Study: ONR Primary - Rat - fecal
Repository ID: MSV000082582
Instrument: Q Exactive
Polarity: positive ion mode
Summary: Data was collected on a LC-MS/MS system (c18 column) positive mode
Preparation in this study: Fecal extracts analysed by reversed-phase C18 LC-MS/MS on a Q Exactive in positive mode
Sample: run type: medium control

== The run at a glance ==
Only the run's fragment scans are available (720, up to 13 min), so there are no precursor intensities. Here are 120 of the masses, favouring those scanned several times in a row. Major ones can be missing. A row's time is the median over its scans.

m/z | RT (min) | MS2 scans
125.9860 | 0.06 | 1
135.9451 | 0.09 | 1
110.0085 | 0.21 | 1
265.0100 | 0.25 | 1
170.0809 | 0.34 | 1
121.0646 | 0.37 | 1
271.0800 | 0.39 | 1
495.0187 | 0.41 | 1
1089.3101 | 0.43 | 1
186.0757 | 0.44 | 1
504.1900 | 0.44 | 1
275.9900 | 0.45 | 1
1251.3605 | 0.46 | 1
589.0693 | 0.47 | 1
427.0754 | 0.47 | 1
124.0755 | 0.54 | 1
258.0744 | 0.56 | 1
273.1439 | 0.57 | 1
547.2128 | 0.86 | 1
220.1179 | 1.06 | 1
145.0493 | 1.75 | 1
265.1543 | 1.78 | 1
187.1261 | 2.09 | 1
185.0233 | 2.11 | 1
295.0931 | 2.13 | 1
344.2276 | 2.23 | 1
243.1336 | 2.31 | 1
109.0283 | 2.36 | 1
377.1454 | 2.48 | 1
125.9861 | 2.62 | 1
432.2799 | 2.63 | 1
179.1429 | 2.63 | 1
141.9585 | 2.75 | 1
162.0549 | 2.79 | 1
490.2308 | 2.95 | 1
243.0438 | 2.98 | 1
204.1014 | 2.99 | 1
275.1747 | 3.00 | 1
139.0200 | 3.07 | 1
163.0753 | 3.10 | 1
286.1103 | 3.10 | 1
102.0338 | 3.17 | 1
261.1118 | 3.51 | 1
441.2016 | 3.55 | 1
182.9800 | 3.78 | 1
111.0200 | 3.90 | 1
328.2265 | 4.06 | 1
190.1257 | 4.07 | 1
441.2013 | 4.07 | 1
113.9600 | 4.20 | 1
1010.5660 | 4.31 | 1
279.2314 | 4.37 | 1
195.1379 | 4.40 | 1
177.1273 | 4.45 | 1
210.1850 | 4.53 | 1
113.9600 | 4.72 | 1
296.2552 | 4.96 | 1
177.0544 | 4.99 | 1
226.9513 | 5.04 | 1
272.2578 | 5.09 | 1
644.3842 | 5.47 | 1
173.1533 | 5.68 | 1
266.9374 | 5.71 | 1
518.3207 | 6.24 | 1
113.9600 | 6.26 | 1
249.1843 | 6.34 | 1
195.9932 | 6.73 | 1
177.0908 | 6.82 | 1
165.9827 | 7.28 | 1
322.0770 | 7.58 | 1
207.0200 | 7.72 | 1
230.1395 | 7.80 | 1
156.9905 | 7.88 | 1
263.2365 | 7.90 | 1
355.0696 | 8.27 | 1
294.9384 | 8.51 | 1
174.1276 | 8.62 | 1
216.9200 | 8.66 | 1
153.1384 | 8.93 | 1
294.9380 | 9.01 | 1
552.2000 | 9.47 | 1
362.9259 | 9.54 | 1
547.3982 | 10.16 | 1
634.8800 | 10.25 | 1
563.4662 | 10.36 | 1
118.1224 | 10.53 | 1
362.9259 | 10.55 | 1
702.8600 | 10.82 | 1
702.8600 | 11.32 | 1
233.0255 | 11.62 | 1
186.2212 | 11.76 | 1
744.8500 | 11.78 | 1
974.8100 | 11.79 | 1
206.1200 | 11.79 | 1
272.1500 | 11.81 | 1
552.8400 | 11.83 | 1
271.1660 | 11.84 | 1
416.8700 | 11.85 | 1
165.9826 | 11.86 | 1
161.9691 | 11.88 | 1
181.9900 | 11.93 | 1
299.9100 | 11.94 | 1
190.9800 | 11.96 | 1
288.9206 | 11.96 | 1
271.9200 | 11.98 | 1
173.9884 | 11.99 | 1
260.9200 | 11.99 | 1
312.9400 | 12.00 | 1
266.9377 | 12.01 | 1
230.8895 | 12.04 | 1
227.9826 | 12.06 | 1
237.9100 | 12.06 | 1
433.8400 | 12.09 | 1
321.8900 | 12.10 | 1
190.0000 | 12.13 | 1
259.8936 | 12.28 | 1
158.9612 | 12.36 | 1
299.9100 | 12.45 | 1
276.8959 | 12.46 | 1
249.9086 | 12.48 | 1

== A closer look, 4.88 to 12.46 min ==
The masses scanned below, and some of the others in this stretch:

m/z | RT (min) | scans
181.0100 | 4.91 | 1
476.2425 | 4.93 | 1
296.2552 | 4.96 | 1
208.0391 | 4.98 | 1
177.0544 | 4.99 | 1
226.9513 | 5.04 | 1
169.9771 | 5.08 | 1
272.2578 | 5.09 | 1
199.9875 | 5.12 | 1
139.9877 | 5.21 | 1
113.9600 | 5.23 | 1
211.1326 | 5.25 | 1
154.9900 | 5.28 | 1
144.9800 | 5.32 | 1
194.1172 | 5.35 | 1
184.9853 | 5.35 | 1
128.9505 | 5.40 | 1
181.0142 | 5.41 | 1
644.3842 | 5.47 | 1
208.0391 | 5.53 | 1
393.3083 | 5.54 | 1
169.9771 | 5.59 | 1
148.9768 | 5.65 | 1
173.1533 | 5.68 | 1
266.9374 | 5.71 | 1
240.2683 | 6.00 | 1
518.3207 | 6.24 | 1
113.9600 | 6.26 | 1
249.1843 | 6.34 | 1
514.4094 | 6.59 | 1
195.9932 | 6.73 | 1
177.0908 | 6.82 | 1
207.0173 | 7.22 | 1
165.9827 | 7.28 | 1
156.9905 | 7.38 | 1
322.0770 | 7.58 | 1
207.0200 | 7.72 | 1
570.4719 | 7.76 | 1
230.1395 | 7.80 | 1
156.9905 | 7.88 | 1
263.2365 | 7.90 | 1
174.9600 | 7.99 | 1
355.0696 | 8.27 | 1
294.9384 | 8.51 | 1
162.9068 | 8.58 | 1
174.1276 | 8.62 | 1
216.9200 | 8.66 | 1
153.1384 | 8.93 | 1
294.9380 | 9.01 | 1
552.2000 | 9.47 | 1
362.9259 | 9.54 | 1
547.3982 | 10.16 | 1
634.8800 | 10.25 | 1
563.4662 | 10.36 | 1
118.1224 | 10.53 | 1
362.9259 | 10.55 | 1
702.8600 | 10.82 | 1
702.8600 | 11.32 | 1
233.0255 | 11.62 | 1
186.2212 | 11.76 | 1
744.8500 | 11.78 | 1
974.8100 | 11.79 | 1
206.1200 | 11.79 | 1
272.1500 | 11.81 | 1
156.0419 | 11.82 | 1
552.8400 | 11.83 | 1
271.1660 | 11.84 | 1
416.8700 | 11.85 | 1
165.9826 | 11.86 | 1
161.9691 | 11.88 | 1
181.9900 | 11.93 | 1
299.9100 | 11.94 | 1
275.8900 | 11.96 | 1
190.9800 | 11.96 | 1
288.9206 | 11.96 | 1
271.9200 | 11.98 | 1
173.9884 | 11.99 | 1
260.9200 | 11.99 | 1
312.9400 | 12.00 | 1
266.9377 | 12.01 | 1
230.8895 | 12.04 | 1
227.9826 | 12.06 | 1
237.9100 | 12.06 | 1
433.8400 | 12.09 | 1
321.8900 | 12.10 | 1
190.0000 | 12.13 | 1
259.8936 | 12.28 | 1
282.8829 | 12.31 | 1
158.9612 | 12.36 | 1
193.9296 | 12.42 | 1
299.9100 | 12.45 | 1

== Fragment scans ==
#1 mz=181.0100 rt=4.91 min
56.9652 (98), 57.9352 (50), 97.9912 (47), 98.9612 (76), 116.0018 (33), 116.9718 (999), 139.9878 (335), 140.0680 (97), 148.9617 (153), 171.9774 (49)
Reads as inorganic or metal-containing ion.

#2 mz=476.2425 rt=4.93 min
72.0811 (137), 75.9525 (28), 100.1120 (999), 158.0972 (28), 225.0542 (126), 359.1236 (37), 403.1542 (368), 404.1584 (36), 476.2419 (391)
Best ion formula, uncertain: C29H34NO5+.
Peak assignments:
  72.0811 C4H10N+
  100.1120 C6H14N+
  225.0542 C14H9O3+
  403.1542 C25H23O5+ (C4H11N lost)
  476.2419 C29H34NO5+ precursor
Ranked candidates for C29H33NO5 [M+H]+:
  CCN(CC)CCOc1ccc(C(=C(C(=O)O)c2ccc(OC)cc2)c2ccc(OC)cc2)cc1 (in silico) 0.18
  none of these 0.82

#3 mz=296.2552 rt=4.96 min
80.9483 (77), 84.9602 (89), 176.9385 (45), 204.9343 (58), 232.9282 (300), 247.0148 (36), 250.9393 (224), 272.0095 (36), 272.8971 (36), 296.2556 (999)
Reads as inorganic or metal-containing ion.

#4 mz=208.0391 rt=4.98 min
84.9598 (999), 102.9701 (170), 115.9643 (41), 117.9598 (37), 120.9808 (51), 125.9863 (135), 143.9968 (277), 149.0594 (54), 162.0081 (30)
Reads as calcium adduct ion (CaC7H10N3O2+).

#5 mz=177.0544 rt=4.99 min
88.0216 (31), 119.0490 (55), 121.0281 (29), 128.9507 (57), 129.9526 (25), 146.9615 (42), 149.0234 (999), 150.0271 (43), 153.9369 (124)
[M+H-H2O]+ of C10H10O4, probably Monoethyl phthalate, CCOC(=O)c1ccccc1C(=O)O.
Peak assignments:
  119.0490 C8H7O+ (C2H2O2 lost)
  149.0234 C8H5O3+ (C2H4 lost)
Ranked candidates for C10H10O4 [M+H-H2O]+:
  Monoethyl phthalate, CCOC(=O)c1ccccc1C(=O)O 0.74
  none of these 0.26

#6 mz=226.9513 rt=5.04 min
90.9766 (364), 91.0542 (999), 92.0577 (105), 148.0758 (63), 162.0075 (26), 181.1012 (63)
Reads as salt cluster ion. This scan alone may not settle the call.

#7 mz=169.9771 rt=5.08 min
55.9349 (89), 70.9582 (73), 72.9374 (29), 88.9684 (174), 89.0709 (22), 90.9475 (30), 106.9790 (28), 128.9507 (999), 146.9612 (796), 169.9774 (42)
Reads as inorganic or metal-containing ion.

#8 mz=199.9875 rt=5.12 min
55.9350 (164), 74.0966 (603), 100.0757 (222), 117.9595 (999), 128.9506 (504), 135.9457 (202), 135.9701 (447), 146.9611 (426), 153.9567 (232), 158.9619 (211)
Reads as inorganic or metal-containing ion.

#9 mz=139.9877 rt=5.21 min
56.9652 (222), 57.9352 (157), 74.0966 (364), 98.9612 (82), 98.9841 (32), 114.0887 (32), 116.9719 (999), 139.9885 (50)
Reads as inorganic or metal-containing ion.

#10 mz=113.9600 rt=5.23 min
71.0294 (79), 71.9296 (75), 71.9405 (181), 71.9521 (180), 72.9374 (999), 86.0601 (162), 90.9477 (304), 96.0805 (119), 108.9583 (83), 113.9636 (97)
Reads as inorganic or metal-containing ion.

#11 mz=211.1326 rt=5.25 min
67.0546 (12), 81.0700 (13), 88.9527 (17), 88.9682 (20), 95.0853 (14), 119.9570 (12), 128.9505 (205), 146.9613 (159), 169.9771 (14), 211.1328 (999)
Best ion formula, uncertain: C12H19O3+.

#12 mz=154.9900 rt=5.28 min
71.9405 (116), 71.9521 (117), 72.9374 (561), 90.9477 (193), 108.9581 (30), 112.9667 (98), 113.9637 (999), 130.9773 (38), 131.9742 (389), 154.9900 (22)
Reads as inorganic or metal-containing ion.

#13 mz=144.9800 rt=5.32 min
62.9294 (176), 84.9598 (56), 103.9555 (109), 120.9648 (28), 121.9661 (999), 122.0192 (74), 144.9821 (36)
Reads as inorganic or metal-containing ion.

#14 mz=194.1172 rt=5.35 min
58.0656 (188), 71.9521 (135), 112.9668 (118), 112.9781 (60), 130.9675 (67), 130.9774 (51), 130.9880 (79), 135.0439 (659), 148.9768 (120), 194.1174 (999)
C11H16NO2+; most likely C11H16NO2 as [M]+. No structure assigned.
Peak assignments:
  58.0656 C3H8N+
  135.0439 C8H7O2+ (C3H9N lost)
  194.1174 C11H16NO2+ precursor
Ranked candidates for C11H16NO2 [M]+:
  (4-carboxyphenyl)methyl-trimethylazanium, C[N+](C)(C)Cc1ccc(C(=O)O)cc1 0.53
  none of these 0.47

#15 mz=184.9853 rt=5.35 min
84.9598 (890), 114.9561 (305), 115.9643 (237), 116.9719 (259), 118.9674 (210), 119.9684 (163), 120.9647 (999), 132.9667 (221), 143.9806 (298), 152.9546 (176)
Reads as inorganic or metal-containing ion.

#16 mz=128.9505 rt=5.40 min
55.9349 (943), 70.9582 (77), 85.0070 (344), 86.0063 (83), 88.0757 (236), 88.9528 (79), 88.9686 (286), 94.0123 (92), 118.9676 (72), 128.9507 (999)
Reads as inorganic or metal-containing ion.

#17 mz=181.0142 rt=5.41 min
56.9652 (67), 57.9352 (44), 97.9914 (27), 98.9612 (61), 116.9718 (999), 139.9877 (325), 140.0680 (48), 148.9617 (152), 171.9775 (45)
Reads as inorganic or metal-containing ion.

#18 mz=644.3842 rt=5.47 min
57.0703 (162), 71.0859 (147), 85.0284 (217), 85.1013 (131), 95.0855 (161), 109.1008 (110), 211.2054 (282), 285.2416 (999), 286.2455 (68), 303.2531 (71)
Best ion formula, uncertain: C29H58NO14+.
Peak assignments:
  57.0703 C4H9+
  71.0859 C5H11+
  85.0284 C4H5O2+
  85.1013 C6H13+
  95.0855 C7H11+
  109.1008 C8H13+
  211.2054 C14H27O+
  285.2416 C17H33O3+
  303.2531 C17H35O4+

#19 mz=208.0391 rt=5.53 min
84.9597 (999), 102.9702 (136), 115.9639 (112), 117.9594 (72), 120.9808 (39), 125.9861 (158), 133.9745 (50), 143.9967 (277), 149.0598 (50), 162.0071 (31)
Reads as calcium adduct ion (CaC7H10N3O2+).

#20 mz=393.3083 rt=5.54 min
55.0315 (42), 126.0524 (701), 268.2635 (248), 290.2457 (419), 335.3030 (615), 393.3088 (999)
Likely Myristamidopropyl betaine, CCCCCCCCCCCCCC(=O)NCCC[N+](C)(C)CC(=O)[O-] or a close isomer (C21H42N2O3, [M+Na]+). Class: Carboxylic acids and derivatives.
Peak assignments:
  126.0524 C4H9NNaO2+
  268.2635 C17H34NO+
  290.2457 C17H33NNaO+
  335.3030 C19H40N2NaO+ (C2H2O2 lost)
  393.3088 C21H42N2NaO3+ precursor

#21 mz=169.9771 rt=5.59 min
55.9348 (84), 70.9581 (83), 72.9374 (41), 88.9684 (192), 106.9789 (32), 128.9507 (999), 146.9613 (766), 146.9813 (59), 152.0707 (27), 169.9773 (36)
Reads as inorganic or metal-containing ion.

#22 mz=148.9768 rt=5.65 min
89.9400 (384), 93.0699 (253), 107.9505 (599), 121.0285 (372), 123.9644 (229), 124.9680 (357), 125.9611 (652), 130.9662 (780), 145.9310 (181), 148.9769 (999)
Reads as inorganic or metal-containing ion.

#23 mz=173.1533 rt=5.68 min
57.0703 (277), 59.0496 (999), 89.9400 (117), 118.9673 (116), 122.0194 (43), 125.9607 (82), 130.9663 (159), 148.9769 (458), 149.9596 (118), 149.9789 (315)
C10H21O2+; most likely C10H20O2 as [M+H]+. No structure assigned. Some main peaks are unassigned, so the spectrum may be mixed.

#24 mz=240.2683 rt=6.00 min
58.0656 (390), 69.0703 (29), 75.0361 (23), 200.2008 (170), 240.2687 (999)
C16H34N+; most likely C16H33N as [M+H]+. No structure assigned.
Peak assignments:
  58.0656 C3H8N+
  69.0703 C5H9+
  240.2687 C16H34N+ precursor

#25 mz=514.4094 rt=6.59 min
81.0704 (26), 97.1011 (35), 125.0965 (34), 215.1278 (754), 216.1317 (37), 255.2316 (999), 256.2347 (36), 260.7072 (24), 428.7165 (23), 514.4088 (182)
Best ion formula, uncertain: C29H56NO6+.
Peak assignments:
  215.1278 C11H19O4+
  255.2316 C16H31O2+
  514.4088 C29H56NO6+ precursor

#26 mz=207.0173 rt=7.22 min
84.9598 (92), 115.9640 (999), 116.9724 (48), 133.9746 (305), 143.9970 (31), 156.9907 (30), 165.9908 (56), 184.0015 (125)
Reads as inorganic or metal-containing ion.

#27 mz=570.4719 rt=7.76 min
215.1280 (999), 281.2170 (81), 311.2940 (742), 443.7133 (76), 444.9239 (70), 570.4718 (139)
Candidate ion formulas, none certain: C33H64NO6+, score 0.68. Under C33H64NO6+: fragment formulas: 311.2940 C20H39O2+, 215.1280 C11H19O4+.

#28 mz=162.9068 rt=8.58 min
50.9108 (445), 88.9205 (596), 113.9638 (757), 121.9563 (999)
Reads as inorganic or metal-containing ion.

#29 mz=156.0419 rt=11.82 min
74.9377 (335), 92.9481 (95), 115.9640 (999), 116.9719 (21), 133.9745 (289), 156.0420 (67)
Reads as inorganic or metal-containing ion.

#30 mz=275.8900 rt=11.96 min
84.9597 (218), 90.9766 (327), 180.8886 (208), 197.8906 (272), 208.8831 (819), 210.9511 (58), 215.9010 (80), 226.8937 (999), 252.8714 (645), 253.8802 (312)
Reads as inorganic or metal-containing ion.

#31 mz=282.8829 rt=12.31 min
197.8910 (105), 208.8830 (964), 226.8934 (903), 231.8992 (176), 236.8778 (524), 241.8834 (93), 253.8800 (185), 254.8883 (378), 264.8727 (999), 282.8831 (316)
Reads as inorganic or metal-containing ion.

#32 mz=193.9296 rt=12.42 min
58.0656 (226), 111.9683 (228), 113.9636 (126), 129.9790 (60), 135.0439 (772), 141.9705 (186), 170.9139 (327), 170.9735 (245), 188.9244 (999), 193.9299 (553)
Neutral losses: HPO3 to 113.9636.

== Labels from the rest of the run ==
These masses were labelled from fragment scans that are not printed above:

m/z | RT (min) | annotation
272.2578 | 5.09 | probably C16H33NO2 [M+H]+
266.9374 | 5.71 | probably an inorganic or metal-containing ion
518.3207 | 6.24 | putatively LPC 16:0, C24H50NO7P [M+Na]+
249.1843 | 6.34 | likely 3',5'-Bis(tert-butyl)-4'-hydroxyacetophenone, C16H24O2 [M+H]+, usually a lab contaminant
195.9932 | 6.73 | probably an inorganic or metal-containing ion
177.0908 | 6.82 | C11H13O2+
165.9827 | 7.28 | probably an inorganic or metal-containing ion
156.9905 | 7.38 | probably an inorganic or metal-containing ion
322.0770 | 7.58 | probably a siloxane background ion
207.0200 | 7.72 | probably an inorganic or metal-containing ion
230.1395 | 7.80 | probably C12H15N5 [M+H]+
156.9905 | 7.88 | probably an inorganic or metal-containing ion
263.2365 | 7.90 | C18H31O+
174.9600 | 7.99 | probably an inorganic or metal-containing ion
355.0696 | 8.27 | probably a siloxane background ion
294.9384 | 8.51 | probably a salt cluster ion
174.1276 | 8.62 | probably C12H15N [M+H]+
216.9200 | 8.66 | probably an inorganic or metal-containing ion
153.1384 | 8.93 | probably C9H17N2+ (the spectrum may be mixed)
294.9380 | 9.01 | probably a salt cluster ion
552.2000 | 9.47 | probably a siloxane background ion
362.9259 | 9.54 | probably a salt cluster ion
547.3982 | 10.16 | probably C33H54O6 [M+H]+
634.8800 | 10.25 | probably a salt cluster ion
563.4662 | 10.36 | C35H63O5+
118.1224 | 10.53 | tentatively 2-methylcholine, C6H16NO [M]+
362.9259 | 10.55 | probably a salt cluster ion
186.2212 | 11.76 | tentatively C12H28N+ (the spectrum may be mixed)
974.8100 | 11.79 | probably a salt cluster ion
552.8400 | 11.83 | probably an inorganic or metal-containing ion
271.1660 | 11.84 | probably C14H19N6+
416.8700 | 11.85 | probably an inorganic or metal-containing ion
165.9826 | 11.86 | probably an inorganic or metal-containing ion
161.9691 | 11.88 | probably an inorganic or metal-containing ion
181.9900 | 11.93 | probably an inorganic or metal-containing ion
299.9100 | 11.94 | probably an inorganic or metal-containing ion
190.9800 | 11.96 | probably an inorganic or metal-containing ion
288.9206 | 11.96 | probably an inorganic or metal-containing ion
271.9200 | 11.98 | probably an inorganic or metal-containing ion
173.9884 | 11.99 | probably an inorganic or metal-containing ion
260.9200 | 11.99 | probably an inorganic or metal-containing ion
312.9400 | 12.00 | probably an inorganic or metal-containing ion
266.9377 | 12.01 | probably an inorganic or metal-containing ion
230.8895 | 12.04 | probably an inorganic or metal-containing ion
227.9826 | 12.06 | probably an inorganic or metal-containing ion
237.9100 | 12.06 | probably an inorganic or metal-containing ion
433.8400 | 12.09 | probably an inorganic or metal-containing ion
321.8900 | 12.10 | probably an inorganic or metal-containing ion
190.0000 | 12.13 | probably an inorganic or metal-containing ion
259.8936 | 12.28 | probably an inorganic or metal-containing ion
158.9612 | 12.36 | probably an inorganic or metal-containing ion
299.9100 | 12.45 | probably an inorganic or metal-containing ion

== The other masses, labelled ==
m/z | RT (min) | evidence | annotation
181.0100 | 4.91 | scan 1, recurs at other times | probably an inorganic or metal-containing ion (perhaps background, or a peak's tail)
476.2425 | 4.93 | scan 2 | tentatively C29H34NO5+
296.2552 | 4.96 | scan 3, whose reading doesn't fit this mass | not assigned
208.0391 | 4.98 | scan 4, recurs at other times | probably a calcium adduct ion (perhaps background, or a peak's tail)
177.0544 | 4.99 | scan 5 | likely Monoethyl phthalate, C10H10O4 [M+H-H2O]+, usually a lab contaminant
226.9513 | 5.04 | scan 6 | probably a salt cluster ion
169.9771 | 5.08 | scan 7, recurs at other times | probably an inorganic or metal-containing ion (perhaps background, or a peak's tail)
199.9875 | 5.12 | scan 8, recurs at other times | probably an inorganic or metal-containing ion (perhaps background, or a peak's tail)
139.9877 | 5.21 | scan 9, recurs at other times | probably an inorganic or metal-containing ion (perhaps background, or a peak's tail)
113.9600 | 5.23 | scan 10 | probably an inorganic or metal-containing ion
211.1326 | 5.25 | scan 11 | tentatively C12H19O3+
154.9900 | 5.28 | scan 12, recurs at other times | probably an inorganic or metal-containing ion (perhaps background, or a peak's tail)
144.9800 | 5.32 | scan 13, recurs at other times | probably an inorganic or metal-containing ion (perhaps background, or a peak's tail)
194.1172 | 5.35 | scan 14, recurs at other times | probably C11H16NO2 [M]+ (perhaps background, or a peak's tail)
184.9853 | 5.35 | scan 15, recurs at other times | probably an inorganic or metal-containing ion (perhaps background, or a peak's tail)
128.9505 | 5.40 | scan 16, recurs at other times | probably an inorganic or metal-containing ion (perhaps background, or a peak's tail)
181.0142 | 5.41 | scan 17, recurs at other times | probably an inorganic or metal-containing ion (perhaps background, or a peak's tail)
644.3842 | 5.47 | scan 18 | tentatively C29H58NO14+
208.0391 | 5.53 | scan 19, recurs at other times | probably a calcium adduct ion (perhaps background, or a peak's tail)
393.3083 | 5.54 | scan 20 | likely Myristamidopropyl betaine or an isomer, C21H42N2O3 [M+Na]+, usually a lab contaminant
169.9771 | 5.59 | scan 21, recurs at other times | probably an inorganic or metal-containing ion (perhaps background, or a peak's tail)
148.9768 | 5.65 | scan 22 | probably an inorganic or metal-containing ion
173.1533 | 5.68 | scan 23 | probably C10H20O2 [M+H]+ (the spectrum may be mixed)
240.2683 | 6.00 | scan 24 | probably C16H33N [M+H]+
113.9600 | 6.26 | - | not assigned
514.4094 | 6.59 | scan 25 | tentatively C29H56NO6+
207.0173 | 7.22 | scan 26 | probably an inorganic or metal-containing ion
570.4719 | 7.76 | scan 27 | not assigned
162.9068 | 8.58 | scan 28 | probably an inorganic or metal-containing ion
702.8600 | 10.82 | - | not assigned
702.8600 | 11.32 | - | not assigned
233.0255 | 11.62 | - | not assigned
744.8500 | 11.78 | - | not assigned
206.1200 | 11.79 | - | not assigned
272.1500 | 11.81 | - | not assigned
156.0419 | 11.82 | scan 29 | probably an inorganic or metal-containing ion
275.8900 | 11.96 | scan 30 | probably an inorganic or metal-containing ion
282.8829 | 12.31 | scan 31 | probably an inorganic or metal-containing ion
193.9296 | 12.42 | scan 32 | not assigned